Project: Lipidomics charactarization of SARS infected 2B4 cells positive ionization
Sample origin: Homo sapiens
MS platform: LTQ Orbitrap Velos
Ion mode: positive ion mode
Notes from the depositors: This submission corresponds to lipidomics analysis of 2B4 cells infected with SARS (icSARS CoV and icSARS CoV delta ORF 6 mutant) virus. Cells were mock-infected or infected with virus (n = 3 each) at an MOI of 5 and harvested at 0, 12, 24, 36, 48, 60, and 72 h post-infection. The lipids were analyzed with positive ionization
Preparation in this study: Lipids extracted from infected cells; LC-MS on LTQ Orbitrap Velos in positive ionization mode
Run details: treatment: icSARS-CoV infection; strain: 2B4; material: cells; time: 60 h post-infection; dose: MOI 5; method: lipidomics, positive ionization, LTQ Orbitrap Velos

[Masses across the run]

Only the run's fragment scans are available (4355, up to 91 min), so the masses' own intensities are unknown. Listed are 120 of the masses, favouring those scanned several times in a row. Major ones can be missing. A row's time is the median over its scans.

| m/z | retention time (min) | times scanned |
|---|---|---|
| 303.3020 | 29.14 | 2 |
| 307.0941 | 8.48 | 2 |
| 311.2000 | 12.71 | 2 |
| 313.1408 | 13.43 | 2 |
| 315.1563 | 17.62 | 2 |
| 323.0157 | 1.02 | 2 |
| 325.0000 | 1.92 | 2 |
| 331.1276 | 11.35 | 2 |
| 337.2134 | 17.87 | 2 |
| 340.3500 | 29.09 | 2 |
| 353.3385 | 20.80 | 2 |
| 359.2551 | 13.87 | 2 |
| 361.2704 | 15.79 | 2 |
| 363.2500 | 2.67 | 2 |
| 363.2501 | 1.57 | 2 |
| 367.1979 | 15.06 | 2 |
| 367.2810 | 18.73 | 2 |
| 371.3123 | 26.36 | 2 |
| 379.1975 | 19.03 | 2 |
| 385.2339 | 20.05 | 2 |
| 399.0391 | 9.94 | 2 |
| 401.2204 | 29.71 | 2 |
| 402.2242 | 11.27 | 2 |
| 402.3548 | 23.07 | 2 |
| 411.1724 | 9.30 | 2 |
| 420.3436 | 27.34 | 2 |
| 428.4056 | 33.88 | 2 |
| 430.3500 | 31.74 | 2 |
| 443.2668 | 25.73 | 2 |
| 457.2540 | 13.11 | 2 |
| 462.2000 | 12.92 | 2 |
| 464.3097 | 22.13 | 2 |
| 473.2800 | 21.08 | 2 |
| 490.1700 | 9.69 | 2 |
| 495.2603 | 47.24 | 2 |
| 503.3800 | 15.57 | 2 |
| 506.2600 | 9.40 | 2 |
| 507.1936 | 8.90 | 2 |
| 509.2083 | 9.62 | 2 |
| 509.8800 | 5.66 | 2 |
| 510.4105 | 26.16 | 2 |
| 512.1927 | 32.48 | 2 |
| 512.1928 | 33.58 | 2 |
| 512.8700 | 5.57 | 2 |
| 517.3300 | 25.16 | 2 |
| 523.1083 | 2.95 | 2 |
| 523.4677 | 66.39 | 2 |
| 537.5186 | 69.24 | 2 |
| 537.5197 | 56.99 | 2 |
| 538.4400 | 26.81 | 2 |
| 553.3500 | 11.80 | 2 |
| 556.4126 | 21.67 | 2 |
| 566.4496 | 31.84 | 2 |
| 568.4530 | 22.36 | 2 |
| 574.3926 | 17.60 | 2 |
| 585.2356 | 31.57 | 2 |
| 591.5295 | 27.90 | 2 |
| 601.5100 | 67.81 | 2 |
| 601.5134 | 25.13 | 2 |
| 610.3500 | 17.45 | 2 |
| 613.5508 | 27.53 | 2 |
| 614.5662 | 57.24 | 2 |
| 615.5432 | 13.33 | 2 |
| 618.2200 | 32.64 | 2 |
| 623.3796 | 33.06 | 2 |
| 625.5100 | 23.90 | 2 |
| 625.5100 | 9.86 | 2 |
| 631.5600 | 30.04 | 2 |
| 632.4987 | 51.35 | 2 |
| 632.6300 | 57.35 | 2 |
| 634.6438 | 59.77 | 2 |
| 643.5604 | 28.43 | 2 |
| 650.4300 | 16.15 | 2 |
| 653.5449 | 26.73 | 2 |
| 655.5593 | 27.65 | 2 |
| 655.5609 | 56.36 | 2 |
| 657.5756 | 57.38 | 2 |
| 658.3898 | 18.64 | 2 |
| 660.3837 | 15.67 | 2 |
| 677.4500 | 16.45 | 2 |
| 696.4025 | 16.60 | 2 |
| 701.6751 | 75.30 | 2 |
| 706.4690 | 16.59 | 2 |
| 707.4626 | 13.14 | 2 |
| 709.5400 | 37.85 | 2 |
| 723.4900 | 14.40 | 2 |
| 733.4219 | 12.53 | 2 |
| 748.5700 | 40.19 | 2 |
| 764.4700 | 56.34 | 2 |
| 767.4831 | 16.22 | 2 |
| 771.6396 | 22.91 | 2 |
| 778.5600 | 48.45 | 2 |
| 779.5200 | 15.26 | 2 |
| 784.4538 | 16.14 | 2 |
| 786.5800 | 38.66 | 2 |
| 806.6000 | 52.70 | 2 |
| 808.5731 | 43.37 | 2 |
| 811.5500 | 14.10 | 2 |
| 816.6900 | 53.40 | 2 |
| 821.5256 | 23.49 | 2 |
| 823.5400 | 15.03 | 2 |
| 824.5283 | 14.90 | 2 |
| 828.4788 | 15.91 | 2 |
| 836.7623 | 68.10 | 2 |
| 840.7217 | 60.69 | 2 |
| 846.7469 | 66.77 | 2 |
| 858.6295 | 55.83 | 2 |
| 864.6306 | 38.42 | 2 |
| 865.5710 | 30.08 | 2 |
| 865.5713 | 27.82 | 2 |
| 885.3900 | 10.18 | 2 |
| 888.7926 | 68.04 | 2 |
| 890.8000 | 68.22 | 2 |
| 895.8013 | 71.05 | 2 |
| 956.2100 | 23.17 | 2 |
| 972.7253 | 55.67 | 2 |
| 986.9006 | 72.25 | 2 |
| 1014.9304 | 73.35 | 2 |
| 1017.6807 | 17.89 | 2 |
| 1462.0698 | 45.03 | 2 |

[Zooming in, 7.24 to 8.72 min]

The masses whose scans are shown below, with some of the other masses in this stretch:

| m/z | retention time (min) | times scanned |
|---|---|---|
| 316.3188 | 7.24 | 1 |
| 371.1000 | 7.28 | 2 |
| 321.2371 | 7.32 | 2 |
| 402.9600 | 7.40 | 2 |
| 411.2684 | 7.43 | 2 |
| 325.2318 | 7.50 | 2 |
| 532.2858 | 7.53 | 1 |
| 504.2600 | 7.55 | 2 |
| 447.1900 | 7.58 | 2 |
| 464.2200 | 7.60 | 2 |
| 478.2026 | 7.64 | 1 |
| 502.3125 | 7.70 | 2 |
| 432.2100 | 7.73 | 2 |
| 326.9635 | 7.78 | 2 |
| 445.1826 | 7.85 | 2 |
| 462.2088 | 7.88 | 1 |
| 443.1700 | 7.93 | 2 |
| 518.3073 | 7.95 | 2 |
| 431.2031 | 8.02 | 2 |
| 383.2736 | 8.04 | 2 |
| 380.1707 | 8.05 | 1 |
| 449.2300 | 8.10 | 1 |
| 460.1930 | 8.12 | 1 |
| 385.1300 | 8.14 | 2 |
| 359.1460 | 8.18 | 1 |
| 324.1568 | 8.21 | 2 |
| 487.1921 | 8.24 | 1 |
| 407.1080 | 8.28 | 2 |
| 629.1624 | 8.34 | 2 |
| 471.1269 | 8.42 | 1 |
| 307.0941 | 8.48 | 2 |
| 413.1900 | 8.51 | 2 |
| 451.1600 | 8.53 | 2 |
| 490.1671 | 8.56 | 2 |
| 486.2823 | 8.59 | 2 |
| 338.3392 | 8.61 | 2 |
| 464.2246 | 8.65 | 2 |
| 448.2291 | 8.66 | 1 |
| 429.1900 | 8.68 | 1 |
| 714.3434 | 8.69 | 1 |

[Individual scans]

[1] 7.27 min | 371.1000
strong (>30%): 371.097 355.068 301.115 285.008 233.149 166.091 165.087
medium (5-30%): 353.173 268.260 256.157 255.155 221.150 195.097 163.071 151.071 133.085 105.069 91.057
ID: Small ions: 133.085 C6H13O3+, 105.069 C8H9+.

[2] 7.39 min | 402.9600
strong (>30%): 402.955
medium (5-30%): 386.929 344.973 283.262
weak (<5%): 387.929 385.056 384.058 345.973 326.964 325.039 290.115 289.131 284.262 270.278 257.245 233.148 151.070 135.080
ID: Reads as inorganic or metal-containing ion. This scan alone may not settle the call. Confidence 0.78.

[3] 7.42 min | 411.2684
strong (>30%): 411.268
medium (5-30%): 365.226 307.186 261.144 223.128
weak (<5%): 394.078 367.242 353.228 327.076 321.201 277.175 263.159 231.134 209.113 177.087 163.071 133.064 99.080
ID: Neutral losses: C2H6O to 365.226. Small ions: 99.080 C6H11O+. Formula candidates: C21H40NaO6+ 0.08.

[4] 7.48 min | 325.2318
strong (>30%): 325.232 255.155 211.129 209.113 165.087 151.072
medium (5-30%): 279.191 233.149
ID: Not annotated.

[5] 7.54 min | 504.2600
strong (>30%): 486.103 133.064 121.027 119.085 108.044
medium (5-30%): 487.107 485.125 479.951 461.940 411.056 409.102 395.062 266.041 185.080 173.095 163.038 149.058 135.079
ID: Small ions: 119.085 C9H11+, 108.044 C6H6NO+.

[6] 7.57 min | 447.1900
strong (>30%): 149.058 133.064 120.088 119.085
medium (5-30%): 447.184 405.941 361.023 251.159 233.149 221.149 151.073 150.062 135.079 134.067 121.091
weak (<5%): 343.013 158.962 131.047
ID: Small ions: 135.079 C9H11O+, 119.085 C9H11+.

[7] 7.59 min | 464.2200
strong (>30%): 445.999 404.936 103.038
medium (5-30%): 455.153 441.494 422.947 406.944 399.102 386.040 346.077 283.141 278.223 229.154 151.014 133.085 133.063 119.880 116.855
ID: Small ions: 133.085 C6H13O3+, 103.038 C4H7O3+. Commonly read as 133.085 (polyethylene glycol unit), though other structures fit.

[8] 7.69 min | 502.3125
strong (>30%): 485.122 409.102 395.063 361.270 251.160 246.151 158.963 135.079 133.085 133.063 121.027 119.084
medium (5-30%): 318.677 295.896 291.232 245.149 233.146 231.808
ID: Tentative composition C29H44NO6+.

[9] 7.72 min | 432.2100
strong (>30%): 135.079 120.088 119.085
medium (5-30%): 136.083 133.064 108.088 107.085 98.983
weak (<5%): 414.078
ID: Small ions: 135.079 C9H11O+, 119.085 C9H11+, 107.085 C8H11+.

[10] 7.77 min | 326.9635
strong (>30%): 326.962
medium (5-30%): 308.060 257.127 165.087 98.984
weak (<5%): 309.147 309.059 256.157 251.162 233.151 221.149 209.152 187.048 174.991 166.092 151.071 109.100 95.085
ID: Small ions: 109.100 C8H13+, 95.085 C7H11+.

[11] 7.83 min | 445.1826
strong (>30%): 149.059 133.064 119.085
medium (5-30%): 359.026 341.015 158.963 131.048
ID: Ion C24H29O8+, likely [M+H]+ of C24H28O8; structure open. Confidence 0.91.
Assigned peaks: 149.059 C9H9O2+; 133.064 C9H9O+; 131.048 C9H7O+; 119.085 C9H11+

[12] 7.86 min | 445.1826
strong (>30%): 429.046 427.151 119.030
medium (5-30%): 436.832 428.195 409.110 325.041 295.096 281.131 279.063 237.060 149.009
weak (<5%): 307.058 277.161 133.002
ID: Composition C24H29O8+; not identified further. This scan alone may not settle the call. Much of the strong signal is not assigned to this ion.

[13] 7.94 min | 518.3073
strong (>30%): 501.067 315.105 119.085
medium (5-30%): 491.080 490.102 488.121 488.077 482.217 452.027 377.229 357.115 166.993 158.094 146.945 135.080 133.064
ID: Small ions: 135.080 C9H11O+, 119.085 C9H11+.

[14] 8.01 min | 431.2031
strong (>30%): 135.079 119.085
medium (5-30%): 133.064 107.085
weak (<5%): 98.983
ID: Composition C24H31O7+; not identified further. Confidence 0.98.
Assigned peaks: 135.079 C9H11O+; 133.064 C9H9O+; 119.085 C9H11+; 107.085 C8H11+

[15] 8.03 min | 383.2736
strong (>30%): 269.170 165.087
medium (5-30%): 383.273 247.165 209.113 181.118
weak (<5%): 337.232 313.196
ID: Unassigned.

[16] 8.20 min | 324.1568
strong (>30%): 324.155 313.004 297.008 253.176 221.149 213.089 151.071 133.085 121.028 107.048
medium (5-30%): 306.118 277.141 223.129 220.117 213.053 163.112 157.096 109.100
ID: Tentative composition C20H22NO3+. This scan alone may not settle the call.

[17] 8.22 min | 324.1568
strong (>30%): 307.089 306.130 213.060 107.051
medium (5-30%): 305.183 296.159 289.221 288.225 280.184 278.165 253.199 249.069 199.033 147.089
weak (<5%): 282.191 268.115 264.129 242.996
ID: Tentative composition C20H22NO3+. This scan alone may not settle the call. Much of the strong signal is not assigned to this ion.

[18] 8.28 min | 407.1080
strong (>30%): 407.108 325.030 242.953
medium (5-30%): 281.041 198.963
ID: Formula candidates: C15H23N2O9S+ 0.18; C17H20N4O6P+ 0.17.

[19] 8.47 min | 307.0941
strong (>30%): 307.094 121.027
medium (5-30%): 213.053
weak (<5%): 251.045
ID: Ion C19H15O4+, likely [M+H]+ of C19H14O4; structure open. Confidence 0.92. Likely class: Benzene and substituted derivatives.
Assigned peaks: 307.094 precursor; 213.053 C13H9O3+ loss of C6H6O; 121.027 C7H5O2+ loss of C12H10O2
Possible structures for C19H14O4 [M+H]+ (probability): O=C(c1ccc(O)cc1)c1ccc(O)cc1-c1ccc(O)cc1 (16%); [4-(4-hydroxyphenoxy)phenyl]-(4-hydroxyphenyl)methanone, O=C(c1ccc(O)cc1)c1ccc(Oc2ccc(O)cc2)cc1 (4%); not listed (80%)

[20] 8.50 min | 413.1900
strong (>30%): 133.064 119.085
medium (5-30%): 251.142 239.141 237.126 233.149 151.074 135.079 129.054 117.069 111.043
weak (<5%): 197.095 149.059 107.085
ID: Small ions: 135.079 C9H11O+, 129.054 C6H9O3+, 119.085 C9H11+, 117.069 C9H9+, 111.043 C6H7O2+. Formula candidates: C22H30NaO6+ 0.21.

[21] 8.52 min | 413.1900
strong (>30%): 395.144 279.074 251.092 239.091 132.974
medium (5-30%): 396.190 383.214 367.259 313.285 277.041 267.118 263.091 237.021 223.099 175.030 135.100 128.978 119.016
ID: Tentative composition C22H30NaO6+.

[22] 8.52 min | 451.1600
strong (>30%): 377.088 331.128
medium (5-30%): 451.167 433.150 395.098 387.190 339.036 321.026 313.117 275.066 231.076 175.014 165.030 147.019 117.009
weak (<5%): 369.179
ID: Neutral losses: H2O to 433.150, C4H8 to 395.098. Formula candidates: C19H33O8P2+ 0.59. The first would be C19H32O8P2 as [M+H]+. If C19H33O8P2+: assigned product ions: 433.150 C19H31O7P2+, 395.098 C15H25O8P2+, 377.088 C15H23O7P2+, 369.179 C19H30O5P+, 339.036 C11H17O8P2+, 321.026 C11H15O7P2+, 313.117 C15H22O5P+, 231.076 C10H16O4P+, 175.014 C6H8O4P+, 165.030 C5H10O4P+, 147.019 C5H8O3P+.

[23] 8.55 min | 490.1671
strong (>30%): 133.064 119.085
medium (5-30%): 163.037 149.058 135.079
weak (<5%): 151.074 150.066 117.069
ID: Level 4: C24H28NO10+.
Assigned peaks: 163.037 C9H7O3+; 151.074 C9H11O2+; 149.058 C9H9O2+; 135.079 C9H11O+; 133.064 C9H9O+; 119.085 C9H11+; 117.069 C9H9+

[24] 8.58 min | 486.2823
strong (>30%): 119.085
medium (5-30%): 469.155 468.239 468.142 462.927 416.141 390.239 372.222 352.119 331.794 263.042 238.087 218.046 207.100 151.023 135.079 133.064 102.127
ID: Small ions: 135.079 C9H11O+, 119.085 C9H11+, 102.127 C6H16N+.

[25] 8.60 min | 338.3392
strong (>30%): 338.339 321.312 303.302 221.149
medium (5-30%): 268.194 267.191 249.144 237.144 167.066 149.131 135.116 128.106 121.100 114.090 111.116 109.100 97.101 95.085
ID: Composition C22H44NO+; not identified further. Confidence 0.97.
Assigned peaks: 338.339 precursor; 321.312 C22H41O+ loss of NH3; 303.302 C22H39+ loss of H2O + NH3; 149.131 C11H17+; 135.116 C10H15+; 128.106 C7H14NO+; 121.100 C9H13+; 114.090 C6H12NO+; 111.116 C8H15+; 109.100 C8H13+; 97.101 C7H13+; 95.085 C7H11+

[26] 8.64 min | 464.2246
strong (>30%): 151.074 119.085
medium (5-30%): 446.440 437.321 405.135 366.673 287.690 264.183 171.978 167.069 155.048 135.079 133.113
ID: Tentative composition C24H34NO8+. Confidence 0.86.
Assigned peaks: 167.069 C9H11O3+; 155.048 C11H7O+; 151.074 C9H11O2+; 135.079 C9H11O+; 119.085 C9H11+

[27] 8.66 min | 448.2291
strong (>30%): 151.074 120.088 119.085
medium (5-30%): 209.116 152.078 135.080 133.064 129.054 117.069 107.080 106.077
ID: Small ions: 135.080 C9H11O+, 129.054 C6H9O3+, 119.085 C9H11+, 117.069 C9H9+, 107.080 C3H11N2O2+.

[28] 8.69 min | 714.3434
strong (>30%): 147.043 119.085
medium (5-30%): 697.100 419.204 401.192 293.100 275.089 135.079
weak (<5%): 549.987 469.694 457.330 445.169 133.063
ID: Small ions: 135.079 C9H11O+, 119.085 C9H11+. Formula candidates: C38H52NO12+ 0.25.

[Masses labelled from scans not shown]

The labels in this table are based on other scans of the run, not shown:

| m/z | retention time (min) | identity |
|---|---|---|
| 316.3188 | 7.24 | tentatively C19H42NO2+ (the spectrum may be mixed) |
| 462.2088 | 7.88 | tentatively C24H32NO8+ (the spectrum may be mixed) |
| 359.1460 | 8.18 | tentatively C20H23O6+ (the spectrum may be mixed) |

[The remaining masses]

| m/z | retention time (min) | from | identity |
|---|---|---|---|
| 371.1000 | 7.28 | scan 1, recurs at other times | unassigned (perhaps background, or a peak's tail) |
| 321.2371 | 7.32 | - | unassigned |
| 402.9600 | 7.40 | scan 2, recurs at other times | probably an inorganic or metal-containing ion (perhaps background, or a peak's tail) |
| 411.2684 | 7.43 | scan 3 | unassigned |
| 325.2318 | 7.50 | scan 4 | unassigned |
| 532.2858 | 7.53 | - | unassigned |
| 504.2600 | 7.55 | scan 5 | unassigned |
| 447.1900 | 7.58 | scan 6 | unassigned |
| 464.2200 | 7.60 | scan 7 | unassigned |
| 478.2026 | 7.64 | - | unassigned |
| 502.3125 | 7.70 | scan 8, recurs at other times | tentatively C29H44NO6+ (perhaps background, or a peak's tail) |
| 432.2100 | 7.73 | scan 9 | unassigned |
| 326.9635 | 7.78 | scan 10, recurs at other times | unassigned (perhaps background, or a peak's tail) |
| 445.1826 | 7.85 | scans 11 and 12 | probably C24H28O8 [M+H]+ |
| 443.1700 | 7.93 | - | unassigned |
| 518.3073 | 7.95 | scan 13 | unassigned |
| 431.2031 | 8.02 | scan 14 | C24H31O7+ |
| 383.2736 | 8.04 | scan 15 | unassigned |
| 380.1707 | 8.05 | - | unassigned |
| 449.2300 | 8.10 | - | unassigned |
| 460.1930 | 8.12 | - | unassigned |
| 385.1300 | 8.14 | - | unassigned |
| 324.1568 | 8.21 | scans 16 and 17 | tentatively C20H22NO3+ |
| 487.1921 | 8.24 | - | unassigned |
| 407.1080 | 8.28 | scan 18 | unassigned |
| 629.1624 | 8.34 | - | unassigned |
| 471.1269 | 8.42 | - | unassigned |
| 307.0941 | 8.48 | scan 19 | probably C19H14O4 [M+H]+ |
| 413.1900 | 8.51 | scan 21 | tentatively C22H30NaO6+ |
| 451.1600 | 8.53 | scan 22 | unassigned |
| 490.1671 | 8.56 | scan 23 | C24H28NO10+ |
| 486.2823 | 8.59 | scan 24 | unassigned |
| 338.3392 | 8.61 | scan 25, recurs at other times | C22H44NO+ (perhaps background, or a peak's tail) |
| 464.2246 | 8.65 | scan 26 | tentatively C24H34NO8+ |
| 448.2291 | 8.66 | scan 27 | unassigned |
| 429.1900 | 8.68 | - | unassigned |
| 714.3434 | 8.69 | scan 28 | unassigned |